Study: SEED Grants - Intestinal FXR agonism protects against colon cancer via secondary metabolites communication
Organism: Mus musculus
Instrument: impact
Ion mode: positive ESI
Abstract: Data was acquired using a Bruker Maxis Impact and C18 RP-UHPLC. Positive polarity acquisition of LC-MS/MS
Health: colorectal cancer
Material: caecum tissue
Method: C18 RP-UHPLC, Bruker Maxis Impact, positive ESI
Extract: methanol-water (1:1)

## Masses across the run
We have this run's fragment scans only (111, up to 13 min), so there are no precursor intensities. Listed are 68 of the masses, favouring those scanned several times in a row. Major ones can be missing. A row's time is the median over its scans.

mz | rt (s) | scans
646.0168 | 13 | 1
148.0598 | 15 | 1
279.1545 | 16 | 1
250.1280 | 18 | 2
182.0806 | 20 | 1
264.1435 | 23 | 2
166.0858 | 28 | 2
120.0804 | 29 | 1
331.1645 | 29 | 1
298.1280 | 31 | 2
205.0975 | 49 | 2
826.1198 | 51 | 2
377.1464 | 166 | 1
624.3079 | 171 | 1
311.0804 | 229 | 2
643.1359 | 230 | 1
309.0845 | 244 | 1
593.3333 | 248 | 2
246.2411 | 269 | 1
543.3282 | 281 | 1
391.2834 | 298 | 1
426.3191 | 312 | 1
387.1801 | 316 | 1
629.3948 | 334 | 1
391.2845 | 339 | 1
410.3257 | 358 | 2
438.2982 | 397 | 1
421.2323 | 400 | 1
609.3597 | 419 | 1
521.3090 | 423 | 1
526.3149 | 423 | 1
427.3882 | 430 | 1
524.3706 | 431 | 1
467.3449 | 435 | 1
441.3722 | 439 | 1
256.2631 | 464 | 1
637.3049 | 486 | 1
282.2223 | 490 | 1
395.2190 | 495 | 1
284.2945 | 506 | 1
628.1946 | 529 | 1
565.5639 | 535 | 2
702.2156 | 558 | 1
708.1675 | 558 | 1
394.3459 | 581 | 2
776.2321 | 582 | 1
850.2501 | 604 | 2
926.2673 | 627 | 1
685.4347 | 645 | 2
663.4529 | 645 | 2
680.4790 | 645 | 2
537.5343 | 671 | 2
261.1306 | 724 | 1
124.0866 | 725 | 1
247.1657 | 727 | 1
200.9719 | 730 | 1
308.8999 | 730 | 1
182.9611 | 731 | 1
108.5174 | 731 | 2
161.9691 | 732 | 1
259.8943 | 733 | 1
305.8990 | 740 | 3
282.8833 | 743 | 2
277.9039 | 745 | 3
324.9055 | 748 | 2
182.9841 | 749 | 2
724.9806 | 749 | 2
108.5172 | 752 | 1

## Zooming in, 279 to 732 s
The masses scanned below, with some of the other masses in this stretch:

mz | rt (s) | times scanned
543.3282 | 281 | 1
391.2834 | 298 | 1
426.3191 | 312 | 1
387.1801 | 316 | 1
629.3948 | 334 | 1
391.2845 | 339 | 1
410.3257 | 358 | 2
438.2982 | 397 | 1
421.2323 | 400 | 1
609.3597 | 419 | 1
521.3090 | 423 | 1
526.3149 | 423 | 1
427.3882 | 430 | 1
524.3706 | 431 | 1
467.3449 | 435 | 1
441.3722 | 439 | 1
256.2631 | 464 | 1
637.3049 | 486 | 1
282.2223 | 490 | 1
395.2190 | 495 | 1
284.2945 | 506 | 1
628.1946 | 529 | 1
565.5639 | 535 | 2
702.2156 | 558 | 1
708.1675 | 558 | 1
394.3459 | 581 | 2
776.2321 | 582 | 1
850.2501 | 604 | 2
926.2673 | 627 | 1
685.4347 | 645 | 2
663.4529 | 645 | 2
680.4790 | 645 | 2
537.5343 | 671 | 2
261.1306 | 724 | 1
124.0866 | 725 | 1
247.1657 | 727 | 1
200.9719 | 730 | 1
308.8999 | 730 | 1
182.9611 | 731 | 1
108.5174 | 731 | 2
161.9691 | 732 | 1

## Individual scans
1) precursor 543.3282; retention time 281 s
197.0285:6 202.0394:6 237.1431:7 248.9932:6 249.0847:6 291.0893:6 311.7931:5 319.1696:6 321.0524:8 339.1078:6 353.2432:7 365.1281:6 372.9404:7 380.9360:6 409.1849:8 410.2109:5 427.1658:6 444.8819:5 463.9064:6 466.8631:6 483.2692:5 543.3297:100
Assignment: Best ion formula, uncertain: C30H48NaO7+. This scan alone may not settle the call.

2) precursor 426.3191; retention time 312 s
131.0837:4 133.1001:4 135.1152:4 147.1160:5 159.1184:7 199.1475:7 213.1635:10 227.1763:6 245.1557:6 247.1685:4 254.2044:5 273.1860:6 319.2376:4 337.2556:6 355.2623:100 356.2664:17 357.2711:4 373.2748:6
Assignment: Tentatively cholic acid, CC(CCC(=O)O)C1CCC2C3C(O)CC4CC(O)CCC4(C)C3CC(O)C12C or a related isomer (C24H40O5, [M+NH4]+). (p = 0.65). Class: Steroids and steroid derivatives. This scan alone may not settle the call.
Candidates for C24H40O5 [M+NH4]+, with the chance of each: Muricholic acid, CC(CCC(=O)O)C1CCC2C3C(O)C(O)C4CC(O)CCC4(C)C3CCC12C (9%); cholic acid, CC(CCC(=O)O)C1CCC2C3C(O)CC4CC(O)CCC4(C)C3CC(O)C12C (9%); CC(C(=O)O)C(C)C1CCC2C3C(O)CC4CC(O)CCC4(C)C3CC(O)C12C (3%); something else (79%)

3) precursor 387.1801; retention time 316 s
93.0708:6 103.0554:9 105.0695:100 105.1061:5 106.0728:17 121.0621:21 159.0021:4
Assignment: Tentatively Cc1ccc(C2OC3COC(c4ccc(C)cc4)OC3C(C(O)CO)O2)cc1 (C22H26O6, [M+H]+). This scan alone may not settle the call. (p = 0.51).
Candidates for C22H26O6 [M+H]+, with the chance of each: Cc1ccc(C2OC3COC(c4ccc(C)cc4)OC3C(C(O)CO)O2)cc1 (51%); Cc1cccc(C2OC3COC(c4cccc(C)c4)OC3C(C(O)CO)O2)c1 (8%); Cc1ccc(C2OC3COC(c4ccccc4C)OC3C(C(O)CO)O2)cc1 (4%); something else (37%)

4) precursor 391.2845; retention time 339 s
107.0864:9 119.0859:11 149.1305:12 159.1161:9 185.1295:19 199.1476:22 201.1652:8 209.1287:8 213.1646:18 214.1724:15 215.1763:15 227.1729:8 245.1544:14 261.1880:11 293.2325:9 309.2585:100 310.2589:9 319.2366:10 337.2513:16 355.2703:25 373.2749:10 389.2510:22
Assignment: Mass differences fit 3 H2O to 337.2513. Fragments: 337.2513 C24H33O+, 199.1476 C15H19+, 159.1161 C12H15+, 119.0859 C9H11+. The ion is C24H39O4+.

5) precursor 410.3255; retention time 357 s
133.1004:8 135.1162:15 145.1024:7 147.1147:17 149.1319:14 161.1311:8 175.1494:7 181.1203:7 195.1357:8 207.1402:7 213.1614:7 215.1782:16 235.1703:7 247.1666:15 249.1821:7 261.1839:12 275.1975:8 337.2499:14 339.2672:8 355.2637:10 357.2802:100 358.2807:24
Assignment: The ion is C24H44NO4+.

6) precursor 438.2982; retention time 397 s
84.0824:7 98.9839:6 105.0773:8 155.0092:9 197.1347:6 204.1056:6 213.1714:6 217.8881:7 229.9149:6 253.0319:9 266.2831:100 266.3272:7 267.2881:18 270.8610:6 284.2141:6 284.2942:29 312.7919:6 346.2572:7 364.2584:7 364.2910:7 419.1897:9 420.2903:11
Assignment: Probably LPE O-16:1, C21H44NO6P, as [M+H]+. This scan alone may not settle the call. (p = 0.71)

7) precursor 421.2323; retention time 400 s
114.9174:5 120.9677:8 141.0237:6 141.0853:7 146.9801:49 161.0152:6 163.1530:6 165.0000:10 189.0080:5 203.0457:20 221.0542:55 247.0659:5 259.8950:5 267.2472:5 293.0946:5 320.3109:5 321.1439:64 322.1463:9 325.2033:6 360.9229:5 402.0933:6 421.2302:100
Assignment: Tentatively Tri(butoxyethyl)phosphate, CCCCOCCOP(=O)(OCCOCCCC)OCCOCCCC (C18H39O7P, [M+Na]+). This scan alone may not settle the call. (p = 0.56).
Candidates for C18H39O7P [M+Na]+, with the chance of each: Tri(butoxyethyl)phosphate, CCCCOCCOP(=O)(OCCOCCCC)OCCOCCCC (59%); something else (41%)

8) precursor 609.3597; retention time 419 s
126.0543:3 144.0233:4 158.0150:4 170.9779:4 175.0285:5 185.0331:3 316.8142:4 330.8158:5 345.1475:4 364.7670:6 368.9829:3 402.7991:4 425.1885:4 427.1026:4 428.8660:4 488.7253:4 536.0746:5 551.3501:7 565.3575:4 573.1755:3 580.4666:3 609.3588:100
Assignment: Best ion formula, uncertain: C31H54NaO10+. This ion alone may not settle the call.

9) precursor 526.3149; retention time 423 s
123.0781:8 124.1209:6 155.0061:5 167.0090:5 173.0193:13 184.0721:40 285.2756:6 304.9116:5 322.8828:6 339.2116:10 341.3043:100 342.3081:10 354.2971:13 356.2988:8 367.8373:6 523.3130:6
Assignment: Probably LPS 18:0, C24H48NO9P, as [M+H]+. This scan alone may not settle the call. (p = 0.71)

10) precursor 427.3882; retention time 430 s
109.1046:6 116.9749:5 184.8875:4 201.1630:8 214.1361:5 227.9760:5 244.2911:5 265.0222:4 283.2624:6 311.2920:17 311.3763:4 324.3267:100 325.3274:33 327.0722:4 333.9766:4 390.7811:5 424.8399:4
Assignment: The ion is C25H51N2O3+. This scan alone may not settle the call.

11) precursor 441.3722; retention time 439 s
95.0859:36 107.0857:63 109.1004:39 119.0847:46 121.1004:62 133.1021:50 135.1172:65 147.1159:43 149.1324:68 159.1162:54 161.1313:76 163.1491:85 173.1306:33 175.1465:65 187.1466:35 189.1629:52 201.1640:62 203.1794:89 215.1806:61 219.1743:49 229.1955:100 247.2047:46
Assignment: The ion is C30H49O2+. (p = 1.00)

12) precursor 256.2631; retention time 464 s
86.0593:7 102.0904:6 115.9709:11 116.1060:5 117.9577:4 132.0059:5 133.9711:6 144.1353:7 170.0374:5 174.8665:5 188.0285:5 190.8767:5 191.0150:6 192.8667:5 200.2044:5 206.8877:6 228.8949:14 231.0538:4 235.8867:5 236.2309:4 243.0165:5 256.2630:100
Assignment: Best ion formula, uncertain: C16H34NO+.

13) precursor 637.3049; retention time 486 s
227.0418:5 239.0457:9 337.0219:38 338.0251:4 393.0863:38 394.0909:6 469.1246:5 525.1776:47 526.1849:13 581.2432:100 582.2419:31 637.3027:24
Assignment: Best ion formula, uncertain: C33H51O8P2+. (p = 0.58).
Candidates for C33H50O8P2 [M+H]+, with the chance of each: CC(C)(C)c1ccc(OP2(=O)OCC3(CO2)COP(=O)(Oc2ccc(C(C)(C)C)cc2C(C)(C)C)OC3)c(C(C)(C)C)c1 (47%); something else (53%)

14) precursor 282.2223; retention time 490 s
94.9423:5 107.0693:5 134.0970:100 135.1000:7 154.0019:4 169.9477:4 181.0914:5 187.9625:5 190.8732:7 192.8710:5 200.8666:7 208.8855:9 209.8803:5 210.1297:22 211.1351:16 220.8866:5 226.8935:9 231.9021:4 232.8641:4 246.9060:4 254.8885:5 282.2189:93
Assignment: The ion is C20H28N+. This scan alone may not settle the call.

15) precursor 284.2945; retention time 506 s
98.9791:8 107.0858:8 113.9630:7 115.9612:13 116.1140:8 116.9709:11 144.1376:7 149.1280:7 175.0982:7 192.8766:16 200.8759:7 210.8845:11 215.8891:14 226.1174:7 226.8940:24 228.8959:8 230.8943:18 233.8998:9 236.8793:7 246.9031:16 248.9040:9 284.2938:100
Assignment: Assigned product ions: 144.1376 C8H18NO+, 107.0858 C8H11+. Best ion formula, uncertain: C18H38NO+. Much of the strong signal is not assigned to this ion.

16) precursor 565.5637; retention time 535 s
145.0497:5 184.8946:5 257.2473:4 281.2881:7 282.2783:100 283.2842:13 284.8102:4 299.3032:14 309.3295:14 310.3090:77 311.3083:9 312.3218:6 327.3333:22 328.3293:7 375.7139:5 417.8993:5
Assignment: [M+H]+ of C36H72N2O2; probably N-[2-(hexadecanoylamino)ethyl]octadecanamide, CCCCCCCCCCCCCCCCCC(=O)NCCNC(=O)CCCCCCCCCCCCCCC or a near isomer. This scan alone may not settle the call. (p = 0.72)

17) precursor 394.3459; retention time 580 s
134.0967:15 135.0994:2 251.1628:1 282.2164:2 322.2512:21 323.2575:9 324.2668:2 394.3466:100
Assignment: Likely DODPA, CC(C)(C)CC(C)(C)c1ccc(Nc2ccc(C(C)(C)CC(C)(C)C)cc2)cc1 (C28H43N, [M+H]+). This scan alone may not settle the call. (p = 0.72).
Candidates for C28H43N [M+H]+, with the chance of each: DODPA, CC(C)(C)CC(C)(C)c1ccc(Nc2ccc(C(C)(C)CC(C)(C)C)cc2)cc1 (72%); CCC(C)CC(C)(C)c1ccc(Nc2ccc(C(C)(C)CC(C)(C)C)cc2)cc1 (5%); something else (23%)

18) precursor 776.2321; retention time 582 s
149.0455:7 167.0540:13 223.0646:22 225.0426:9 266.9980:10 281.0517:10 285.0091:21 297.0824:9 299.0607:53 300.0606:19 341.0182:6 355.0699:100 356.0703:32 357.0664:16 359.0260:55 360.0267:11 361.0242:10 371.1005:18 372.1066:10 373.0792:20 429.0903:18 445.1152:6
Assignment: Likely siloxane background ion. (p = 0.95)

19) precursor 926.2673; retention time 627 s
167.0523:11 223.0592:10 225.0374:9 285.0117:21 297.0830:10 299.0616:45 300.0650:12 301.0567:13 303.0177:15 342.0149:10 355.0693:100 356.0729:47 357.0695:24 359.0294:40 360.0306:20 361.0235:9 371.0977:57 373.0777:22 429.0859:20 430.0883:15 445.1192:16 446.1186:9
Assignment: Likely siloxane background ion. (p = 0.95)

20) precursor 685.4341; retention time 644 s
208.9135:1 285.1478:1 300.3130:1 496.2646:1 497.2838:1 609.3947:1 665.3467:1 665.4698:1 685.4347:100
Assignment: Best ion formula, uncertain: C42H63NaO4P+. This scan alone may not settle the call.

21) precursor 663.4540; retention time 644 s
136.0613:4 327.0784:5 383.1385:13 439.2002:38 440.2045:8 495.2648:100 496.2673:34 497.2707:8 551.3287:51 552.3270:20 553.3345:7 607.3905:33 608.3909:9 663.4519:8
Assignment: Assigned ions: 551.3287 C34H48O4P+, 495.2648 C30H40O4P+. [M+H]+, C42H63O4P, c1(C(C)(C)C)ccc(OP(=O)(Oc2ccc(C(C)(C)C)cc2C(C)(C)C)Oc2ccc(C(C)(C)C)cc2C(C)(C)C)c(C(C)(C)C)c1, Tris(2,4-di-tert-butylphenyl)phosphate [level 2]

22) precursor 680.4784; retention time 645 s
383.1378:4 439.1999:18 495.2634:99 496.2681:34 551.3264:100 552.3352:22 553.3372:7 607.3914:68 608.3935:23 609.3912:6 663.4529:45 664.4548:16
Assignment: Elutes with scan 21, and the two masses fit one molecule, C42H63O4P, as [M+H]+ there and [M+NH4]+ here. Likely Tris(2,4-di-tert-butylphenyl)phosphate, CC(C)(C)c1ccc(OP(=O)(Oc2ccc(C(C)(C)C)cc2C(C)(C)C)Oc2ccc(C(C)(C)C)cc2C(C)(C)C)c(C(C)(C)C)c1 (C42H63O4P, [M+NH4]+). (p = 0.80).
Candidates for C42H63O4P [M+NH4]+, with the chance of each: Tris(2,4-di-tert-butylphenyl)phosphate, CC(C)(C)c1ccc(OP(=O)(Oc2ccc(C(C)(C)C)cc2C(C)(C)C)Oc2ccc(C(C)(C)C)cc2C(C)(C)C)c(C(C)(C)C)c1 (80%); something else (20%)

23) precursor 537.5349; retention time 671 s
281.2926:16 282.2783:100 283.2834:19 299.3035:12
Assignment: Tentatively N-[2-(hexadecanoylamino)ethyl]hexadecanamide, CCCCCCCCCCCCCCCC(=O)NCCNC(=O)CCCCCCCCCCCCCCC or a related isomer (C34H68N2O2, [M+H]+). (p = 0.68)

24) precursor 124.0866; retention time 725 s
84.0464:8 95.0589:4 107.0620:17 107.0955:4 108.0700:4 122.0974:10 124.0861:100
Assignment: The ion is C6H10N3+. This scan alone may not settle the call.

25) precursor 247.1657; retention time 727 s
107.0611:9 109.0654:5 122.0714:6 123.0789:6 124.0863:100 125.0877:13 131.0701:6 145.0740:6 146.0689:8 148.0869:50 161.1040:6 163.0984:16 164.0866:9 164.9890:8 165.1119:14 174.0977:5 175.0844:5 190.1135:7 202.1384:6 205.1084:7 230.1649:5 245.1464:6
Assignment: Assigned ions: 165.1119 C8H13N4+, 148.0869 C8H10N3+, 124.0863 C6H10N3+. Best ion formula, uncertain: C12H19N6+. (p = 0.84)

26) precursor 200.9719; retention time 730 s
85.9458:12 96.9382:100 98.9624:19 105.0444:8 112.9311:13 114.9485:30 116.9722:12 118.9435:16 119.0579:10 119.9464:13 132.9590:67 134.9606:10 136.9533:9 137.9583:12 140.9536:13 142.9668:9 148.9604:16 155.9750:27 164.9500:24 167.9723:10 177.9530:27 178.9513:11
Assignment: Likely inorganic or metal-containing ion. (p = 0.65)

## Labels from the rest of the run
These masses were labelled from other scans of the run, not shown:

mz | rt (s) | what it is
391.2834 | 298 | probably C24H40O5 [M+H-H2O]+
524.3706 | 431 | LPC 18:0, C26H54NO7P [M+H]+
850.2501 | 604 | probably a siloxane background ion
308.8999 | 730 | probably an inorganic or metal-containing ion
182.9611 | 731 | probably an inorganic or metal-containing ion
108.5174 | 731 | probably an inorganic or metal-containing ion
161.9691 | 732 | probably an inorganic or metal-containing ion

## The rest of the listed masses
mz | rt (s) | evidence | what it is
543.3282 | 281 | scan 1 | tentatively C30H48NaO7+
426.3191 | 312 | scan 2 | tentatively cholic acid or an isomer, C24H40O5 [M+NH4]+
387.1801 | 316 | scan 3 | tentatively Cc1ccc(C2OC3COC(c4ccc(C)cc4)OC3C(C(O)CO)O2)cc1, C22H26O6 [M+H]+
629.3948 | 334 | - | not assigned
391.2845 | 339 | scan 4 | probably C24H39O4+
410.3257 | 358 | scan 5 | probably C24H44NO4+
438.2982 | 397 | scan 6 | likely LPE O-16:1, C21H44NO6P [M+H]+
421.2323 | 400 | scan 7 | tentatively Tri(butoxyethyl)phosphate, C18H39O7P [M+Na]+, usually a lab contaminant
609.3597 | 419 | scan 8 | tentatively C31H54NaO10+
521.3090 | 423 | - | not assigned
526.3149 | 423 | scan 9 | likely LPS 18:0, C24H48NO9P [M+H]+
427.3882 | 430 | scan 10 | probably C25H51N2O3+
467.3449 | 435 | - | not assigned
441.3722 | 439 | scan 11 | C30H49O2+
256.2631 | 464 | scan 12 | tentatively C16H34NO+
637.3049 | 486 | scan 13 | tentatively C33H51O8P2+
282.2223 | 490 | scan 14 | probably C20H28N+
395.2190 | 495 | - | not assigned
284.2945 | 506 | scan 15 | tentatively C18H38NO+ (the spectrum may be mixed)
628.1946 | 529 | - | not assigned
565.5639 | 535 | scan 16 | likely N-[2-(hexadecanoylamino)ethyl]octadecanamide or an isomer, C36H72N2O2 [M+H]+, usually a lab contaminant
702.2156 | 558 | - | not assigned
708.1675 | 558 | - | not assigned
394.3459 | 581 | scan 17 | likely DODPA, C28H43N [M+H]+, usually a lab contaminant
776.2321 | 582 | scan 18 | probably a siloxane background ion
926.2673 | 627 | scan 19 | probably a siloxane background ion
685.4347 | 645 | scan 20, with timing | probably [M+Na]+ of the molecule that gives 663.4529 (putatively Tris(2,4-di-tert-butylphenyl)phosphate), usually a lab contaminant
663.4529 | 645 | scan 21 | putatively Tris(2,4-di-tert-butylphenyl)phosphate, C42H63O4P [M+H]+, usually a lab contaminant
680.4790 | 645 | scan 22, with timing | probably [M+NH4]+ of the molecule that gives 663.4529 (putatively Tris(2,4-di-tert-butylphenyl)phosphate), usually a lab contaminant
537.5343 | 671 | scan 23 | tentatively N-[2-(hexadecanoylamino)ethyl]hexadecanamide or an isomer, C34H68N2O2 [M+H]+, usually a lab contaminant
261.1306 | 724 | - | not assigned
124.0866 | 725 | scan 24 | probably C6H10N3+
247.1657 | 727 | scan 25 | tentatively C12H19N6+
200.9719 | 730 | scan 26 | probably an inorganic or metal-containing ion

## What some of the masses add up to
- At 645 s, 3 masses probably come from one molecule, putatively Tris(2,4-di-tert-butylphenyl)phosphate (C42H63O4P), usually a lab contaminant: 663.4529 [M+H]+, 685.4347 [M+Na]+ and 680.4790 [M+NH4]+.